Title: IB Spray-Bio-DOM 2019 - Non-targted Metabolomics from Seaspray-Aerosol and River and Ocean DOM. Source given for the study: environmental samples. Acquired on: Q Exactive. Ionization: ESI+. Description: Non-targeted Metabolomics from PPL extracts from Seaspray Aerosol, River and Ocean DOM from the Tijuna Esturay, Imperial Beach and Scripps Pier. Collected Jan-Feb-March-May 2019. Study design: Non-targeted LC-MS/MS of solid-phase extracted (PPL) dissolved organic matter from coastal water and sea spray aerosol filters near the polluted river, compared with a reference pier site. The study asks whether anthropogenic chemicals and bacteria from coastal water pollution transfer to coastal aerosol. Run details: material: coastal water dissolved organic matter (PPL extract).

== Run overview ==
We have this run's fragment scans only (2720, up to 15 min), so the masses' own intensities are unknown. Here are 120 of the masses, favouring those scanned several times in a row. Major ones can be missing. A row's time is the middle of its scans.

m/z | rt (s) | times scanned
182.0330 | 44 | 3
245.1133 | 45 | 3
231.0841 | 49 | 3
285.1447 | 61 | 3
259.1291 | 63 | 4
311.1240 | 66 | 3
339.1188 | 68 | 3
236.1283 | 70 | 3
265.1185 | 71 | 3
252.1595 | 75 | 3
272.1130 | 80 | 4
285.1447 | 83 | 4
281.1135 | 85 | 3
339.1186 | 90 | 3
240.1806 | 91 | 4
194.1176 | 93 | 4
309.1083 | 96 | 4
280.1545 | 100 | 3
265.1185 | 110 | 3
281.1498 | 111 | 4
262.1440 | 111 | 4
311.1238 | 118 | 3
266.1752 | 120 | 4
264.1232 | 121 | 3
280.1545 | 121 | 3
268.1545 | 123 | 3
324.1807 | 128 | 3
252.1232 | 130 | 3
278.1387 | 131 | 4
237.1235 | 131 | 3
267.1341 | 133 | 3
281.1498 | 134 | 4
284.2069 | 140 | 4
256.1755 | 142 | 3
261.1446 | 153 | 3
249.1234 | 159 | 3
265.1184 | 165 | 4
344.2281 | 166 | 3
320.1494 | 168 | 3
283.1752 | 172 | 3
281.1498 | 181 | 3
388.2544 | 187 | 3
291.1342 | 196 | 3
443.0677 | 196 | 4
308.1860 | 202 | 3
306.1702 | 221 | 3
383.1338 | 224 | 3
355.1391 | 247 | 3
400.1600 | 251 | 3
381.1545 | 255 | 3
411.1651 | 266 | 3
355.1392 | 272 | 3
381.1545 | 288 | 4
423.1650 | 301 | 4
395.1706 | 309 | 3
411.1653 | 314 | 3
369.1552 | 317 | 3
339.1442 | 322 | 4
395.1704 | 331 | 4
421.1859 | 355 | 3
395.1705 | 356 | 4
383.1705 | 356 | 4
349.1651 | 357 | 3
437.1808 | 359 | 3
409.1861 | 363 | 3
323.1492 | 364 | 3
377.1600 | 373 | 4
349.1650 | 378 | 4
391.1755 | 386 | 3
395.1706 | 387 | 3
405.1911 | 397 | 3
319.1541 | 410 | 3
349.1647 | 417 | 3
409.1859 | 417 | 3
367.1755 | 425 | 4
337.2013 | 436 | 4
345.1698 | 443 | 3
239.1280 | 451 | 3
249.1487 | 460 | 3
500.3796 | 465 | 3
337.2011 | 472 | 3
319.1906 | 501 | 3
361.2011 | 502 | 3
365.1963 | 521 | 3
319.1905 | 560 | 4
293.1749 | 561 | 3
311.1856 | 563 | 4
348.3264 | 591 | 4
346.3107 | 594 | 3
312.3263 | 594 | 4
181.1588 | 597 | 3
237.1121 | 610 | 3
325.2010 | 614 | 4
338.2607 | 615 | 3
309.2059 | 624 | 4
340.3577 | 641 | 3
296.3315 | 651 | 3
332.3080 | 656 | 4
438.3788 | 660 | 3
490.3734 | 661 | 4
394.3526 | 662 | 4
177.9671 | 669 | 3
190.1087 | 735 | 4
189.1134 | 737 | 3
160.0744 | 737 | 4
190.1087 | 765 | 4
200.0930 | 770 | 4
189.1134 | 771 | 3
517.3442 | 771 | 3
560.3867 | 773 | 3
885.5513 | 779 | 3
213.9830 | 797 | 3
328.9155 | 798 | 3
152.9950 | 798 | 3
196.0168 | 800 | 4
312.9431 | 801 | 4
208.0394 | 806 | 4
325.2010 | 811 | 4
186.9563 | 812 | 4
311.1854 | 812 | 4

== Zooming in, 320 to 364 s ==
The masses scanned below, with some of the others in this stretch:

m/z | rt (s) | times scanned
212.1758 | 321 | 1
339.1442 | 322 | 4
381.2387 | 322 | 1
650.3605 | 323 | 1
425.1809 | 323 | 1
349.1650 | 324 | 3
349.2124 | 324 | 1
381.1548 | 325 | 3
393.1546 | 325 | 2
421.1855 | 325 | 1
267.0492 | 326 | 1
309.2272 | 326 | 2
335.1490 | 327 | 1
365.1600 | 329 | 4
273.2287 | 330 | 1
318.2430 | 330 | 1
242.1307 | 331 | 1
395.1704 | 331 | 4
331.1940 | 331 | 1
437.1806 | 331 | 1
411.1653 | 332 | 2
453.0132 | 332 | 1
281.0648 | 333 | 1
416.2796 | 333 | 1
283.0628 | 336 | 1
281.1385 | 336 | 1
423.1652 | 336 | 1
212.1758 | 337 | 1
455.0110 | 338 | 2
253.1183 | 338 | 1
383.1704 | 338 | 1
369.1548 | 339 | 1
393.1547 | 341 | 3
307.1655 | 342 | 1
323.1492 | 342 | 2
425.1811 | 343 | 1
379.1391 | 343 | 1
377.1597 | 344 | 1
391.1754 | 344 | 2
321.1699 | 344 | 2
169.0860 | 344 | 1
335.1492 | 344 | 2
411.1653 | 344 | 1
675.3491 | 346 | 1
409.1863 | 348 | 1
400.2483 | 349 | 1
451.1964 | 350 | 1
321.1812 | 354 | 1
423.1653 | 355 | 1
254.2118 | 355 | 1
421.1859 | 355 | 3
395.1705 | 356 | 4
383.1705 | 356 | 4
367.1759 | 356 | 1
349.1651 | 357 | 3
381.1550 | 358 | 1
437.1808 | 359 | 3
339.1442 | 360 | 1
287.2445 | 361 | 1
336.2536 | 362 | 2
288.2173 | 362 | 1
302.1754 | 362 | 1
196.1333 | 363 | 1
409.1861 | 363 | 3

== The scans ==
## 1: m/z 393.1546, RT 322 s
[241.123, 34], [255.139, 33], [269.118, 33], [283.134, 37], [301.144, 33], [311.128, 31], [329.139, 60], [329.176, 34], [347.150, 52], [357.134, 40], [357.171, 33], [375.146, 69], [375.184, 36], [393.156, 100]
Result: Ion formula C20H25O8+; adduct and structure open. Confidence 1.00.
Peak formulas, by exact mass: 393.156 = C20H25O8+ precursor; 357.134 = C20H21O6+ (2 H2O lost); 329.139 = C19H21O5+ (CH2O2 + H2O lost); 311.128 = C19H19O4+; 301.144 = C18H21O4+ (C2H4O4 lost); 283.134 = C18H19O3+ (C2H6O5 lost); 269.118 = C17H17O3+ (C3H8O5 lost); 255.139 = C17H19O2+ (C3H6O6 lost); 241.123 = C16H17O2+ (C4H8O6 lost)

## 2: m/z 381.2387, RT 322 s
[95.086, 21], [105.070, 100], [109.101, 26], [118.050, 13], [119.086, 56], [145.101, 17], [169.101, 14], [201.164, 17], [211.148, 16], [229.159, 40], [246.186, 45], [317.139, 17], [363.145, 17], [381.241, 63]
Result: By mass alone: 169.101 C13H13+, 145.101 C11H13+, 119.086 C9H11+, 118.050 C4H8NO3+, 109.101 C8H13+, 105.070 C8H9+, 95.086 C7H11+. Tentative formulas, best first: C20H33N2O5+, score 0.38.

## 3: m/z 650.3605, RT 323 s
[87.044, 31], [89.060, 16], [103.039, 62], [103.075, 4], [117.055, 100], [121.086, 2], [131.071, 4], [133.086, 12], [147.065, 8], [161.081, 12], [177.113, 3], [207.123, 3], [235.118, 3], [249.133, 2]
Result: Likely COC(=O)COCCOCCOCCOCCOCCOCCOCCOCCOCCOCCOCCOCC(=O)O (C27H52O16, [M+NH4]+). Confidence 0.71. Class: Carboxylic acids and derivatives.
Chance of each structure for C27H52O16 [M+NH4]+: COC(=O)COCCOCCOCCOCCOCCOCCOCCOCCOCCOCCOCCOCC(=O)O: 71%; none of these: 29%
Peak formulas, by exact mass: 161.081 = C7H13O4+ (piece *CCOCCOCC(=O)OC); 147.065 = C6H11O4+; 133.086 = C6H13O3+; 131.071 = C6H11O3+; 117.055 = C5H9O3+ (piece *CCOCC(=O)OC); 103.075 = C5H11O2+; 103.039 = C4H7O3+; 89.060 = C4H9O2+; 87.044 = C4H7O2+

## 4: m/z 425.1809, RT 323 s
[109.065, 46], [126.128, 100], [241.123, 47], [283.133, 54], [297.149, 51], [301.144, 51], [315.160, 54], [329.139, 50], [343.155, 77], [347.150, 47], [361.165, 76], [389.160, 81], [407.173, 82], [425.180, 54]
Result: C21H29O9+; most likely C21H28O9 as [M+H]+. No structure assigned. Confidence 0.88.
Peak formulas, by exact mass: 425.180 = C21H29O9+ precursor; 389.160 = C21H25O7+ (2 H2O lost); 361.165 = C20H25O6+ (CH2O2 + H2O lost); 347.150 = C19H23O6+ (C2H6O3 lost); 343.155 = C20H23O5+; 329.139 = C19H21O5+; 315.160 = C19H23O4+ (C2H6O5 lost); 301.144 = C18H21O4+ (C3H8O5 lost); 297.149 = C19H21O3+; 283.133 = C18H19O3+; 241.123 = C16H17O2+ (C5H12O7 lost); 109.065 = C7H9O+

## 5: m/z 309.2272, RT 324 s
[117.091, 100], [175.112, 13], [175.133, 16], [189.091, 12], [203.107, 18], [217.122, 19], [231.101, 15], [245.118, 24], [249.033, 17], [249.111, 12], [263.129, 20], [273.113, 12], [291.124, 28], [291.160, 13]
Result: C15H33O6+; most likely C15H32O6 as [M+H]+. No structure assigned. Some main peaks are unassigned, so the spectrum may be mixed.

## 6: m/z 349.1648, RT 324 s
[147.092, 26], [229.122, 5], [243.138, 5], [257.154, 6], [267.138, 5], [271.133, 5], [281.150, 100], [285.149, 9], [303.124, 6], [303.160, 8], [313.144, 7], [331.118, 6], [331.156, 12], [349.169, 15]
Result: C19H25O6+; most likely C19H24O6 as [M+H]+. No structure assigned. Some main peaks are unassigned, so the spectrum may be mixed.

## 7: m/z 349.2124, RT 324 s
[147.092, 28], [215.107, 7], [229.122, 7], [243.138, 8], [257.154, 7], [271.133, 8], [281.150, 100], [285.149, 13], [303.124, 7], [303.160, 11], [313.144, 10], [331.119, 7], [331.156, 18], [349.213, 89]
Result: Ion formula probably C19H29N2O4+. Confidence 0.58.
Peak formulas, by exact mass: 349.213 = C19H29N2O4+ precursor; 303.160 = C18H23O4+ (CH6N2 lost); 285.149 = C18H21O3+; 281.150 = C14H21N2O4+ (C5H8 lost); 271.133 = C17H19O3+; 257.154 = C17H21O2+ (C2H8N2O2 lost); 243.138 = C16H19O2+ (C3H10N2O2 lost); 229.122 = C15H17O2+ (C4H12N2O2 lost); 215.107 = C14H15O2+ (C5H14N2O2 lost); 147.092 = C9H11N2+

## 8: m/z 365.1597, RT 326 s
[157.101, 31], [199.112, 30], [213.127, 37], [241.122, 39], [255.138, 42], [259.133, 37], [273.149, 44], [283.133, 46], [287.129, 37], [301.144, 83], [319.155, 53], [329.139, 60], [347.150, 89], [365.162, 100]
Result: Losses from the precursor: H2O to 347.150, 2 H2O to 329.139, CH2O2 to 319.155, CH2O2 + H2O to 301.144. By mass alone: 157.101 C12H13+.

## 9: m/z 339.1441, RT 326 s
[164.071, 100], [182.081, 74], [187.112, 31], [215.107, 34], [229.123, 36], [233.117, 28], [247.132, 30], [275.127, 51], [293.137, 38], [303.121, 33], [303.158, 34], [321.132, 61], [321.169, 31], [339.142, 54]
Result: Not annotated.

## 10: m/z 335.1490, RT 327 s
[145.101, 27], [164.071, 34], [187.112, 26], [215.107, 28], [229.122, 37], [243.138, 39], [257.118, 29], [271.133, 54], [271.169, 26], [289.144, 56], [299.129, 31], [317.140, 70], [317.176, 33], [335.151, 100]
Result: C18H23O6+; most likely C18H22O6 as [M+H]+. No structure assigned. Confidence 0.75.
Peak formulas, by exact mass: 335.151 = C18H23O6+ precursor; 299.129 = C18H19O4+ (2 H2O lost); 289.144 = C17H21O4+ (CH2O2 lost); 271.133 = C17H19O3+ (CH2O2 + H2O lost); 257.118 = C16H17O3+ (C2H6O3 lost); 243.138 = C16H19O2+ (C2H4O4 lost); 229.122 = C15H17O2+ (C3H6O4 lost); 215.107 = C14H15O2+ (C4H8O4 lost); 187.112 = C13H15O+ (C5H8O5 lost); 145.101 = C11H13+ (C7H10O6 lost)

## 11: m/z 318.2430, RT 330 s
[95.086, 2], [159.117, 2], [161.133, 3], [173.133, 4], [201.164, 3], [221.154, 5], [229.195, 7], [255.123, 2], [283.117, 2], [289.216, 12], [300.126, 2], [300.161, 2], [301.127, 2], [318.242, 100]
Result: Ion formula C20H32NO2+; adduct and structure open. Confidence 0.99.
Peak formulas, by exact mass: 318.242 = C20H32NO2+ precursor; 289.216 = C19H29O2+ (CH3N lost); 229.195 = C17H25+ (C3H7NO2 lost); 221.154 = C14H21O2+ (C6H11N lost); 201.164 = C15H21+ (C5H11NO2 lost); 173.133 = C13H17+ (C7H15NO2 lost); 161.133 = C12H17+ (C8H15NO2 lost); 159.117 = C12H15+ (C8H17NO2 lost); 95.086 = C7H11+

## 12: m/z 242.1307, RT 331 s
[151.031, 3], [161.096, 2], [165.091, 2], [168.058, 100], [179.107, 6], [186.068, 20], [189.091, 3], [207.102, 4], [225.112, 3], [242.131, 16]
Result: [M+H]+ of C13H20ClNO: threo-Dihydrobupropion, CC(NC(C)(C)C)C(O)c1cccc(Cl)c1, or an isomer much like it. Confidence 0.91.
Chance of each structure for C13H20ClNO [M+H]+: threo-Dihydrobupropion, CC(NC(C)(C)C)C(O)c1cccc(Cl)c1: 49%; 2-(tert-butylamino)-1-(4-chlorophenyl)propan-1-ol, CC(NC(C)(C)C)C(O)c1ccc(Cl)cc1: 5%; none of these: 46%
Peak formulas, by exact mass: 242.131 = C13H21ClNO+ precursor; 186.068 = C9H13ClNO+ (C4H8 lost); 168.058 = C9H11ClN+ (C4H10O lost)

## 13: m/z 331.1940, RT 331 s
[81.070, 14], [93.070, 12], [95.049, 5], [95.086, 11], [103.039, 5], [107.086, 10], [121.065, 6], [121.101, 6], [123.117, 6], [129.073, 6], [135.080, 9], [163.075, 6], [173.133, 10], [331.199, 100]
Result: Tentative formulas, best first: C17H31O4S+, score 0.68. Top candidate: [M+H]+ of C17H30O4S. Under C17H31O4S+: fragment formulas: 173.133 C13H17+, 163.075 C10H11O2+, 135.080 C9H11O+, 129.073 C7H13S+, 123.117 C9H15+, 121.101 C9H13+, 121.065 C8H9O+, 107.086 C8H11+, 103.039 C4H7O3+, 95.086 C7H11+, 95.049 C6H7O+, 93.070 C7H9+, 81.070 C6H9+.

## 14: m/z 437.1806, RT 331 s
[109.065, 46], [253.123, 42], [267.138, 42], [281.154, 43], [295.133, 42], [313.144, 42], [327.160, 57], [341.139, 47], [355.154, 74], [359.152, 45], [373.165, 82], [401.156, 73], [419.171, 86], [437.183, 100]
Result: C22H29O9+; most likely C22H28O9 as [M+H]+. No structure assigned. Confidence 0.86.
Peak formulas, by exact mass: 437.183 = C22H29O9+ precursor; 419.171 = C22H27O8+ (H2O lost); 373.165 = C21H25O6+ (CH2O2 + H2O lost); 355.154 = C21H23O5+; 341.139 = C20H21O5+; 327.160 = C20H23O4+ (C2H6O5 lost); 313.144 = C19H21O4+ (C3H8O5 lost); 295.133 = C19H19O3+; 281.154 = C19H21O2+ (C3H8O7 lost); 267.138 = C18H19O2+ (C4H10O7 lost); 253.123 = C17H17O2+ (C5H12O7 lost); 109.065 = C7H9O+

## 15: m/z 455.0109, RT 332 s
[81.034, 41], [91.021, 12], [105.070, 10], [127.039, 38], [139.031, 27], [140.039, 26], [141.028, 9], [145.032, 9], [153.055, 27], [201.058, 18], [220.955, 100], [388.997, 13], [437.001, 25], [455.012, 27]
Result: Losses from the precursor: H2O to 437.001. By mass alone: 153.055 C8H9O3+, 127.039 C6H7O3+, 105.070 C8H9+, 81.034 C5H5O+.

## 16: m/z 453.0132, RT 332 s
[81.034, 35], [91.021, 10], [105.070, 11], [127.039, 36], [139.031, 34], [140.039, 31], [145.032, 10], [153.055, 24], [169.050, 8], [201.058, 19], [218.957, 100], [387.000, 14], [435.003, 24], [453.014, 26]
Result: Losses from the precursor: H2O to 435.003. By mass alone: 169.050 C8H9O4+, 153.055 C8H9O3+, 127.039 C6H7O3+, 105.070 C8H9+, 81.034 C5H5O+.

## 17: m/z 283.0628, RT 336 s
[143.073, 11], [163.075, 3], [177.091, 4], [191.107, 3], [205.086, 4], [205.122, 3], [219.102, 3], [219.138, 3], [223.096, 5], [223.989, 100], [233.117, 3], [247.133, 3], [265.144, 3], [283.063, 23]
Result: Losses from the precursor: C3H9N to 223.989. Tentative formulas, best first: C16H12ClN2O+, score 0.10.

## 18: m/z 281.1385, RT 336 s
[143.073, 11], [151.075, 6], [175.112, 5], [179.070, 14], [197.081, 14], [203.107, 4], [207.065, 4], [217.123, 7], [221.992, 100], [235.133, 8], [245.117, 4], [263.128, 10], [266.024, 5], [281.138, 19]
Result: C15H21O5+; most likely C15H20O5 as [M+H]+. No structure assigned. Some main peaks are unassigned, so the spectrum may be mixed.

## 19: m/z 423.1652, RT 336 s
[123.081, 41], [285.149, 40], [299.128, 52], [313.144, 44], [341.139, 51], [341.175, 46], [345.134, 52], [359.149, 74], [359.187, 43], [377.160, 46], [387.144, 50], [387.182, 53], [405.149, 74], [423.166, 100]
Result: C21H27O9+; most likely C21H26O9 as [M+H]+. No structure assigned. Confidence 0.76.
Peak formulas, by exact mass: 423.166 = C21H27O9+ precursor; 387.144 = C21H23O7+ (2 H2O lost); 377.160 = C20H25O7+ (CH2O2 lost); 359.149 = C20H23O6+ (CH2O2 + H2O lost); 345.134 = C19H21O6+ (C2H6O3 lost); 341.139 = C20H21O5+; 313.144 = C19H21O4+ (C2H6O5 lost); 299.128 = C18H19O4+ (C3H8O5 lost); 285.149 = C18H21O3+ (C3H6O6 lost); 123.081 = C8H11O+

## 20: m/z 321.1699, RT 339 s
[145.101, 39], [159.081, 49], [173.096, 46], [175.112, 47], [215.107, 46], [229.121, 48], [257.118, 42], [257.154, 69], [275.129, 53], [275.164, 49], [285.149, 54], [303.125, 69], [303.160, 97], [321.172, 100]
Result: Losses from the precursor: H2O to 303.160, 2 H2O to 285.149, C2H6O to 275.129, CH2O2 + H2O to 257.154. By mass alone: 145.101 C11H13+.

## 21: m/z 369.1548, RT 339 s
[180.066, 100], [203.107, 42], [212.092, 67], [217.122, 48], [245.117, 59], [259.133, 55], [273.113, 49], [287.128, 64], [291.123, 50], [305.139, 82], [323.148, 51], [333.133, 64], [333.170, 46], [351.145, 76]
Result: C18H25O8+; most likely C18H24O8 as [M+H]+. No structure assigned. Confidence 0.96.
Peak formulas, by exact mass: 351.145 = C18H23O7+ (H2O lost); 333.133 = C18H21O6+ (2 H2O lost); 323.148 = C17H23O6+ (CH2O2 lost); 305.139 = C17H21O5+ (CH2O2 + H2O lost); 291.123 = C16H19O5+ (C2H6O3 lost); 287.128 = C17H19O4+; 273.113 = C16H17O4+; 259.133 = C16H19O3+ (C2H6O5 lost); 245.117 = C15H17O3+ (C3H8O5 lost); 217.122 = C14H17O2+ (C4H8O6 lost); 203.107 = C13H15O2+ (C5H10O6 lost)

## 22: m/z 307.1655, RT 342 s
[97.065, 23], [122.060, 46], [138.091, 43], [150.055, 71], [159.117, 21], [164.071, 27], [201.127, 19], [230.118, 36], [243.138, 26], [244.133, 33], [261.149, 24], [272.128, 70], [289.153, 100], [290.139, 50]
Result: Losses from the precursor: NH3 to 290.139, H2O + NH3 to 272.128. By mass alone: 159.117 C12H15+, 138.091 C8H12NO+, 122.060 C7H8NO+, 97.065 C6H9O+.

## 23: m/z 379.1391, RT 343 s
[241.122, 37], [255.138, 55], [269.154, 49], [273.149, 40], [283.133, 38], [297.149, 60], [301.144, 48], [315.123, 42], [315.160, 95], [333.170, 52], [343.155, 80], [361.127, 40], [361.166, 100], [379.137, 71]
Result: Ion formula probably C19H23O8+. Confidence 0.55.
Peak formulas, by exact mass: 379.137 = C19H23O8+ precursor; 361.127 = C19H21O7+ (H2O lost); 315.123 = C18H19O5+ (CH2O2 + H2O lost); 301.144 = C18H21O4+ (CH2O4 lost); 283.133 = C18H19O3+ (CH4O5 lost); 273.149 = C17H21O3+ (C2H2O5 lost); 255.138 = C17H19O2+ (C2H4O6 lost); 241.122 = C16H17O2+ (C3H6O6 lost)

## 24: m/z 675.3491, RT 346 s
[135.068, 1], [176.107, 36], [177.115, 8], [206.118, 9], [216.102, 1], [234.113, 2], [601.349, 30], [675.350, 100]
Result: Losses from the precursor: C2H2O3 to 601.349. Tentative formulas, best first: C35H51N2O11+, score 0.26.

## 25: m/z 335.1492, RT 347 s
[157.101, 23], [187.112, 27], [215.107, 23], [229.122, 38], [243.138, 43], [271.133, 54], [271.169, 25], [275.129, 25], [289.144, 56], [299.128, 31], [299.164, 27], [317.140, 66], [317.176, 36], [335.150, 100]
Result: C18H23O6+; most likely C18H22O6 as [M+H]+. No structure assigned. Confidence 0.75.
Peak formulas, by exact mass: 335.150 = C18H23O6+ precursor; 299.128 = C18H19O4+ (2 H2O lost); 289.144 = C17H21O4+ (CH2O2 lost); 275.129 = C16H19O4+ (C2H4O2 lost); 271.133 = C17H19O3+ (CH2O2 + H2O lost); 243.138 = C16H19O2+ (C2H4O4 lost); 229.122 = C15H17O2+ (C3H6O4 lost); 215.107 = C14H15O2+ (C4H8O4 lost); 187.112 = C13H15O+ (C5H8O5 lost); 157.101 = C12H13+ (C6H10O6 lost)

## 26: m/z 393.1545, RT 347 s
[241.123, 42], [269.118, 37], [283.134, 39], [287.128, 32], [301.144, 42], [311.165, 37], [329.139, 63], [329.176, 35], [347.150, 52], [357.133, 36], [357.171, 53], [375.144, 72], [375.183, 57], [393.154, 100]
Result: C20H25O8+; most likely C20H24O8 as [M+H]+. No structure assigned. Confidence 0.89.
Peak formulas, by exact mass: 393.154 = C20H25O8+ precursor; 375.144 = C20H23O7+ (H2O lost); 357.133 = C20H21O6+ (2 H2O lost); 347.150 = C19H23O6+ (CH2O2 lost); 329.139 = C19H21O5+ (CH2O2 + H2O lost); 301.144 = C18H21O4+ (C2H4O4 lost); 287.128 = C17H19O4+ (C3H6O4 lost); 283.134 = C18H19O3+ (C2H6O5 lost); 269.118 = C17H17O3+ (C3H8O5 lost); 241.123 = C16H17O2+ (C4H8O6 lost)

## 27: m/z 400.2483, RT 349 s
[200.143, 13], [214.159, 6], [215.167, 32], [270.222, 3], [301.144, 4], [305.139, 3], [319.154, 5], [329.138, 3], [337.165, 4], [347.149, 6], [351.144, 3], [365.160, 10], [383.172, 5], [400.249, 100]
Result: Ion formula probably C24H34NO4+. Confidence 0.90.
Peak formulas, by exact mass: 400.249 = C24H34NO4+ precursor; 301.144 = C18H21O4+ (C6H13N lost); 270.222 = C19H28N+ (C5H6O4 lost); 215.167 = C15H21N+•; 214.159 = C15H20N+ (C9H14O4 lost); 200.143 = C14H18N+

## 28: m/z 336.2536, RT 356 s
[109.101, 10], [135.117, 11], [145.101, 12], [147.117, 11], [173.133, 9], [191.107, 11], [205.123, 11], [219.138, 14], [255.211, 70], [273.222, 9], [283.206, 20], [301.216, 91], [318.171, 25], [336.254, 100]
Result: Ion formula C20H34NO3+; adduct and structure open. Confidence 1.00.
Peak formulas, by exact mass: 336.254 = C20H34NO3+ precursor; 301.216 = C20H29O2+ (H2O + NH3 lost); 283.206 = C20H27O+ (2 H2O + NH3 lost); 273.222 = C19H29O+ (CH5NO2 lost); 255.211 = C19H27+; 219.138 = C14H19O2+ (C6H15NO lost); 205.123 = C13H17O2+ (C7H17NO lost); 191.107 = C12H15O2+ (C8H19NO lost); 173.133 = C13H17+ (C7H17NO3 lost); 147.117 = C11H15+ (C9H19NO3 lost); 145.101 = C11H13+ (C9H21NO3 lost); 135.117 = C10H15+; 109.101 = C8H13+

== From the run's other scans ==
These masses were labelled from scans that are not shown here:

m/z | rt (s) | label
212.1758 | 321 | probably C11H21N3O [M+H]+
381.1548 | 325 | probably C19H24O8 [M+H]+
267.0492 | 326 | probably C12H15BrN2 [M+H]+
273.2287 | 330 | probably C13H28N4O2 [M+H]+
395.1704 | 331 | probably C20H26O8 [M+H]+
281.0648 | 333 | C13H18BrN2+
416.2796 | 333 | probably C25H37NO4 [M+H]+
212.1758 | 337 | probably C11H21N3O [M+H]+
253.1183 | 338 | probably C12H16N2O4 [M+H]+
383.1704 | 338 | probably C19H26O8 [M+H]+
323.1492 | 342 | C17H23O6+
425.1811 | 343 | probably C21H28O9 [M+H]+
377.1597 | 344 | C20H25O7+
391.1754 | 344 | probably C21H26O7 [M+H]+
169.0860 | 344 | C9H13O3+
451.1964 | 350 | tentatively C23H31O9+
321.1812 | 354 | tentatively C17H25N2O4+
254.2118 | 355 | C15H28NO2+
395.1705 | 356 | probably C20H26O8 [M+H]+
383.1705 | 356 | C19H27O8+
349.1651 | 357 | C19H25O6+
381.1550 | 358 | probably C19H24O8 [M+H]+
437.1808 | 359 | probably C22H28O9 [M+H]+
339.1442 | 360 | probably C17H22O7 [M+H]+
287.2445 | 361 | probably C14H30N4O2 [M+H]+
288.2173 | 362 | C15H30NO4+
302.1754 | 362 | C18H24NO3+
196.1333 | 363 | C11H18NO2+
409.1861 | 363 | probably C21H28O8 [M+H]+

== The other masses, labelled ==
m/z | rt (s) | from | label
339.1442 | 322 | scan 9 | unassigned
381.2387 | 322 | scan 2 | unassigned
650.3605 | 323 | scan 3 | likely COC(=O)COCCOCCOCCOCCOCCOCCOCCOCCOCCOCCOCCOCC(=O)O, C27H52O16 [M+NH4]+, usually a lab contaminant
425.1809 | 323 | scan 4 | probably C21H28O9 [M+H]+
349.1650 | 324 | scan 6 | probably C19H24O6 [M+H]+ (the spectrum may be mixed)
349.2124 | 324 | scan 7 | tentatively C19H29N2O4+
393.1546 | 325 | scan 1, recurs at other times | C20H25O8+ (perhaps background, or a peak's tail)
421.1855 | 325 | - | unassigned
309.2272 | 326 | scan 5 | probably C15H32O6 [M+H]+ (the spectrum may be mixed)
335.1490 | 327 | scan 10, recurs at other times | probably C18H22O6 [M+H]+ (perhaps background, or a peak's tail)
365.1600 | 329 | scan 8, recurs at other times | unassigned (perhaps background, or a peak's tail)
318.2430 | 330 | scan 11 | C20H32NO2+
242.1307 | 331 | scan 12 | threo-Dihydrobupropion or an isomer, C13H20ClNO [M+H]+
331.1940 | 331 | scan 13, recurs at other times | unassigned (perhaps background, or a peak's tail)
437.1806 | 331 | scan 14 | probably C22H28O9 [M+H]+
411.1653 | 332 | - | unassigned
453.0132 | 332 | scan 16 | unassigned
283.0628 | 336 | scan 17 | unassigned
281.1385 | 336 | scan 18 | probably C15H20O5 [M+H]+ (the spectrum may be mixed)
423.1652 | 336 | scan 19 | probably C21H26O9 [M+H]+
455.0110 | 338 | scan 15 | unassigned
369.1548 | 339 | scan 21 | probably C18H24O8 [M+H]+
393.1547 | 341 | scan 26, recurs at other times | probably C20H24O8 [M+H]+ (perhaps background, or a peak's tail)
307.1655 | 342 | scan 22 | unassigned
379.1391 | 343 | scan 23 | tentatively C19H23O8+
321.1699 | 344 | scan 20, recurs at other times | unassigned (perhaps background, or a peak's tail)
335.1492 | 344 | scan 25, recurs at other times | probably C18H22O6 [M+H]+ (perhaps background, or a peak's tail)
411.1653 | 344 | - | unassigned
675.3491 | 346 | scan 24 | unassigned
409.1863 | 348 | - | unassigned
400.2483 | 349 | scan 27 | tentatively C24H34NO4+
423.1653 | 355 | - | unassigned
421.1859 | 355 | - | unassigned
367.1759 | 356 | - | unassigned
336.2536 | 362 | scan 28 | C20H34NO3+